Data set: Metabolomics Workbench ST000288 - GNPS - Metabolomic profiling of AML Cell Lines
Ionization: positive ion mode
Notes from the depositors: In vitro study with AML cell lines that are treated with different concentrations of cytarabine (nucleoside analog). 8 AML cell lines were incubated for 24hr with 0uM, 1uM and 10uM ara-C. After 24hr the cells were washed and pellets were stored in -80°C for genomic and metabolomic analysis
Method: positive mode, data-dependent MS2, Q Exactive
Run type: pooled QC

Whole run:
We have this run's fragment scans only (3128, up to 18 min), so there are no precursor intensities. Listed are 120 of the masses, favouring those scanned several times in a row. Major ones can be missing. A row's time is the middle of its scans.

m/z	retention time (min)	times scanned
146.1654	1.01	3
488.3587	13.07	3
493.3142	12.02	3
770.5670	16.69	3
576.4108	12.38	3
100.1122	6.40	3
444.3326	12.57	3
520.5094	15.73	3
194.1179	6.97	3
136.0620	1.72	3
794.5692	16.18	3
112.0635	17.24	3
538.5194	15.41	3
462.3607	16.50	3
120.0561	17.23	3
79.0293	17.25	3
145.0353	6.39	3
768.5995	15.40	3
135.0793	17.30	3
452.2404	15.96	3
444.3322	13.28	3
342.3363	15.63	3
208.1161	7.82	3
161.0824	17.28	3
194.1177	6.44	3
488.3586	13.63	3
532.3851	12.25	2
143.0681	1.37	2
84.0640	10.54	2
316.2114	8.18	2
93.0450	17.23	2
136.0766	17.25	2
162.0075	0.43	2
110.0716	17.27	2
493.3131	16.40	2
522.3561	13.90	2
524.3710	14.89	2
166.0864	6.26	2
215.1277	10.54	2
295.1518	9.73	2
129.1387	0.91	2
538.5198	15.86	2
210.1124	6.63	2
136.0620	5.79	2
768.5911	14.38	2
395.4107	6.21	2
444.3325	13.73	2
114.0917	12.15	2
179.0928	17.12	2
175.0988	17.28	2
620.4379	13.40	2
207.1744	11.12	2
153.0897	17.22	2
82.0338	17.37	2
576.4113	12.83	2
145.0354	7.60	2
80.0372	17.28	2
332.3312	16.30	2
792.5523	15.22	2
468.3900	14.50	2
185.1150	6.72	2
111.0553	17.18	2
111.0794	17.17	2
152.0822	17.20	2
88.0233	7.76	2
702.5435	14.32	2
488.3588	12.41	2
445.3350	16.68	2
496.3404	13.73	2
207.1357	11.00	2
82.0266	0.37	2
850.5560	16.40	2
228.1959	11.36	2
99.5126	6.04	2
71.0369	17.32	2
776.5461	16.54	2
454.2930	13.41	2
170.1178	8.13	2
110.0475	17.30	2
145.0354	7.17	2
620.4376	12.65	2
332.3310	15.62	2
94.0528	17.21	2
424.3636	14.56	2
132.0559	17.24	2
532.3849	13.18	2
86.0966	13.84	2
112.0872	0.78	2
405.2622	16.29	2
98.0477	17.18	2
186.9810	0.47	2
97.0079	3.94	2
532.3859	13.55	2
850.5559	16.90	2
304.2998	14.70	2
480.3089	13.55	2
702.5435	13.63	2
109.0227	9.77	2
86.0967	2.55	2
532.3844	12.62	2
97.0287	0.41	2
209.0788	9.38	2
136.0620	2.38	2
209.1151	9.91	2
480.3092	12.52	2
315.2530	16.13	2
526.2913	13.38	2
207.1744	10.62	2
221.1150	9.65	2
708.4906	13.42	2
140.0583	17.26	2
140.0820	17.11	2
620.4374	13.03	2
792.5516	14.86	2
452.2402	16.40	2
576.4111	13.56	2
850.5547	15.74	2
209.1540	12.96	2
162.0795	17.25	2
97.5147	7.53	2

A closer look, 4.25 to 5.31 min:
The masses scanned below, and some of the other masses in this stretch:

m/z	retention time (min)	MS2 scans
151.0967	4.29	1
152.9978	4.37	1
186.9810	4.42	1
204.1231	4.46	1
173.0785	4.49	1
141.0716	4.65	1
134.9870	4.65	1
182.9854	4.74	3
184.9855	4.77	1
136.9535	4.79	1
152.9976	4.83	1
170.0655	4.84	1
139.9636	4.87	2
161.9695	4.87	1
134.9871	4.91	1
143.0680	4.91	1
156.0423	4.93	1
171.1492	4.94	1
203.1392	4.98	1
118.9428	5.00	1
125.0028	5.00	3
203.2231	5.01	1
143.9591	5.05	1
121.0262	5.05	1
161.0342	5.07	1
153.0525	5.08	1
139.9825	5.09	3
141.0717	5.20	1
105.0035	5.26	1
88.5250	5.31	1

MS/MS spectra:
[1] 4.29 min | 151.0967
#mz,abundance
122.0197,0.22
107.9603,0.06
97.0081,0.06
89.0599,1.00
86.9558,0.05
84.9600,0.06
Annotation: C6H15O4+; most likely C6H14O4 as [M+H]+. No structure assigned. (p = 0.97).
Candidates for C6H14O4 [M+H]+, with the chance of each:
46% Triethylene glycol, OCCOCCOCCO
54% not listed
Fragment ions:
89.0599 = C4H9O2+

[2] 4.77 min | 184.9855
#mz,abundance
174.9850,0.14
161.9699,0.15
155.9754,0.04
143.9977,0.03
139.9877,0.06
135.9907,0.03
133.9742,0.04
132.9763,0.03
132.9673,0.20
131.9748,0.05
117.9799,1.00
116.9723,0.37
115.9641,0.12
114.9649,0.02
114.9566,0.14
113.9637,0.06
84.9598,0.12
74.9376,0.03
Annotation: Reads as inorganic or metal-containing ion. (p = 0.80)

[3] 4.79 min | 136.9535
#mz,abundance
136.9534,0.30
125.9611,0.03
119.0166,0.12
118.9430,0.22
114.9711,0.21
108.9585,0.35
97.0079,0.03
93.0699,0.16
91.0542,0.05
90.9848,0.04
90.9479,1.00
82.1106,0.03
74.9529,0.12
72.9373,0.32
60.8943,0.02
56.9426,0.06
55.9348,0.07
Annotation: Reads as inorganic or metal-containing ion. (p = 0.80)

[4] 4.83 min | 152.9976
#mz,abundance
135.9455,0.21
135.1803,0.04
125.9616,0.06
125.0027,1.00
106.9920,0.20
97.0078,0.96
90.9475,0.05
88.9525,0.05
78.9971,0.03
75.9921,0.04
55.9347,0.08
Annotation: Neutral losses: CO to 125.0027, CH2O2 to 106.9920.

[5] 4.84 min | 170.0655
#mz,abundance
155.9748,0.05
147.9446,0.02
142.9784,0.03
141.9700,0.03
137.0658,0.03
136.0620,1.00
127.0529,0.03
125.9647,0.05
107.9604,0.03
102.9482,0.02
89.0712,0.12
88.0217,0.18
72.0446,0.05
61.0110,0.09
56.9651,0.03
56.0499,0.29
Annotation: Unassigned.

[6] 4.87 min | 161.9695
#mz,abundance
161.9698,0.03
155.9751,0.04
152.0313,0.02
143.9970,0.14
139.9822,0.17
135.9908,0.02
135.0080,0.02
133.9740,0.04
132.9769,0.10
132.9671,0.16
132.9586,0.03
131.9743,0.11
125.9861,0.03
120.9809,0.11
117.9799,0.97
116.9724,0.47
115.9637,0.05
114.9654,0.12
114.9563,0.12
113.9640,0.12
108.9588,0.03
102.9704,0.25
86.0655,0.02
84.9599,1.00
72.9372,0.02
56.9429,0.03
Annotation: Reads as inorganic or metal-containing ion. (p = 0.80)

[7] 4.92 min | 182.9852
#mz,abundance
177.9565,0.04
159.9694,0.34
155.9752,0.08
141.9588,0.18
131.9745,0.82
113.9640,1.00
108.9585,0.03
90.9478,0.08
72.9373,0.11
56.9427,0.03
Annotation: Reads as inorganic or metal-containing ion. (p = 0.80)

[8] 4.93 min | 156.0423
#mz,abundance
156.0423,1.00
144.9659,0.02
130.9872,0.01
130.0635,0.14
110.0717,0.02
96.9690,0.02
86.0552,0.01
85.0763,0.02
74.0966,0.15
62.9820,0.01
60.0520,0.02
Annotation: Neutral losses: C3H9N to 96.9690.

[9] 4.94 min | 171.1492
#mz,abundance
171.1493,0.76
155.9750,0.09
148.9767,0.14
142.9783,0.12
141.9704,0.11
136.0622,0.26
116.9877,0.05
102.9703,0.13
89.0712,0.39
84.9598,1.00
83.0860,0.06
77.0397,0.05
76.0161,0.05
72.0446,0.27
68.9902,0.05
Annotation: C9H19N2O+; most likely C9H18N2O as [M+H]+. No structure assigned. Much of the strong signal is not assigned to this ion.

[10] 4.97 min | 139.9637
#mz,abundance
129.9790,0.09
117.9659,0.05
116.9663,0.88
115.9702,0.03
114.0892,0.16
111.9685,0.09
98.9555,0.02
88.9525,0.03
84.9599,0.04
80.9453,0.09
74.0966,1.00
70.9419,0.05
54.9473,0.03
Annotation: Reads as inorganic or metal-containing ion. (p = 0.80)

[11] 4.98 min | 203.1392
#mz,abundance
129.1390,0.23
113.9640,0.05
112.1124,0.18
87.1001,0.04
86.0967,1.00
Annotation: C9H19N2O3+; most likely C9H18N2O3 as [M+H]+. No structure assigned. (p = 0.92). Likely class: Carboxylic acids and derivatives.
Fragment ions:
86.0967 = C5H12N+
112.1124 = C7H14N+
129.1390 = C7H17N2+

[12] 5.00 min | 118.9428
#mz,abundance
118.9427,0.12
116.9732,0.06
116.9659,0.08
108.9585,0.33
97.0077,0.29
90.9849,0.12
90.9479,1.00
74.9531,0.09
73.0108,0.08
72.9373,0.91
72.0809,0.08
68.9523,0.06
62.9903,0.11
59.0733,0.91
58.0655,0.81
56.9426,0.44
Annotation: Likely iron adduct ion: FeCH3O3+. (p = 0.97)

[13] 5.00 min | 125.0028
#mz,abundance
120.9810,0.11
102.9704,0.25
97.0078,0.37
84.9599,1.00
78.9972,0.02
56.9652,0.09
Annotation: Reads as inorganic or metal-containing ion. (p = 0.80)

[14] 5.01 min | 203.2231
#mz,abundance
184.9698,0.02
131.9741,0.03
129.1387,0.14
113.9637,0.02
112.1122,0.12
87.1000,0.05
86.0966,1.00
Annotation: C10H27N4+; most likely C10H26N4 as [M+H]+. No structure assigned. (p = 0.99). Likely class: Organonitrogen compounds.
Candidates for C10H26N4 [M+H]+, with the chance of each:
17% Spermine, NCCCNCCCCNCCCN
83% not listed
Fragment ions:
86.0966 = C5H12N+
129.1387 = C7H17N2+

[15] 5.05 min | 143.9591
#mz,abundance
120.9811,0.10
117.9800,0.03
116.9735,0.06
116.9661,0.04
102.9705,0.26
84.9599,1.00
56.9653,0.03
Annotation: Reads as inorganic or metal-containing ion. (p = 0.80)

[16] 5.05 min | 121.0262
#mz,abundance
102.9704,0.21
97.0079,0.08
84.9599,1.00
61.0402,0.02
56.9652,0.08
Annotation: Reads as inorganic or metal-containing ion. (p = 0.80)

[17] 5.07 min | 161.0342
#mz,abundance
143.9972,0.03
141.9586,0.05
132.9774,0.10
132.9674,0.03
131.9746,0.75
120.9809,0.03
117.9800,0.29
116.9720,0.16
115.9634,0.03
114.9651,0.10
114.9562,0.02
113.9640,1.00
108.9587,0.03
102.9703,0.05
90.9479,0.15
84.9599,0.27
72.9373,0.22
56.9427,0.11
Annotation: Reads as inorganic or metal-containing ion. (p = 0.65)

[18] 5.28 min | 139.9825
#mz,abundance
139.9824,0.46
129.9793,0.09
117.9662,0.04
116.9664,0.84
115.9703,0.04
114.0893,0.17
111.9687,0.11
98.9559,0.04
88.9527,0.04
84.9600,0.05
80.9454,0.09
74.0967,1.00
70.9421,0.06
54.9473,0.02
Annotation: Reads as inorganic or metal-containing ion. (p = 0.80)

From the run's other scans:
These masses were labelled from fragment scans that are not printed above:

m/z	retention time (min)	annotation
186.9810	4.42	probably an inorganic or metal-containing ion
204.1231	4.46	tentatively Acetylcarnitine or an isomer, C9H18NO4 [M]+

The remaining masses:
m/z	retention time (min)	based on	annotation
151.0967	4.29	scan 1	probably C6H14O4 [M+H]+
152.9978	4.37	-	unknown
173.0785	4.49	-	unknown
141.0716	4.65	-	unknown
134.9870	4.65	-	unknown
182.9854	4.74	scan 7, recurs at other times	probably an inorganic or metal-containing ion (perhaps background, or a peak's tail)
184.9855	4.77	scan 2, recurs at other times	probably an inorganic or metal-containing ion (perhaps background, or a peak's tail)
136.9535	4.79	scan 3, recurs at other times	probably an inorganic or metal-containing ion (perhaps background, or a peak's tail)
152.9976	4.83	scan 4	unknown
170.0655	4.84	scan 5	unknown
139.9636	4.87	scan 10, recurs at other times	probably an inorganic or metal-containing ion (perhaps background, or a peak's tail)
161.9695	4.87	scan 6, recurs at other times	probably an inorganic or metal-containing ion (perhaps background, or a peak's tail)
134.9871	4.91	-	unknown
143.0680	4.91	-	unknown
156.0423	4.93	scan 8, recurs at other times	unknown (perhaps background, or a peak's tail)
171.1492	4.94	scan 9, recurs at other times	probably C9H18N2O [M+H]+ (the spectrum may be mixed) (perhaps background, or a peak's tail)
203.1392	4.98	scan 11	probably C9H18N2O3 [M+H]+
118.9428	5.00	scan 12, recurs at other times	probably an iron adduct ion (perhaps background, or a peak's tail)
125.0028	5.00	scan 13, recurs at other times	probably an inorganic or metal-containing ion (perhaps background, or a peak's tail)
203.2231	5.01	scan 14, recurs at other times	probably C10H26N4 [M+H]+ (perhaps background, or a peak's tail)
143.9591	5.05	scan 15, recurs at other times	probably an inorganic or metal-containing ion (perhaps background, or a peak's tail)
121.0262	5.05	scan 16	probably an inorganic or metal-containing ion
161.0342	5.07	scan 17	probably an inorganic or metal-containing ion
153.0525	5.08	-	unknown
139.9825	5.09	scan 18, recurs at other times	probably an inorganic or metal-containing ion (perhaps background, or a peak's tail)
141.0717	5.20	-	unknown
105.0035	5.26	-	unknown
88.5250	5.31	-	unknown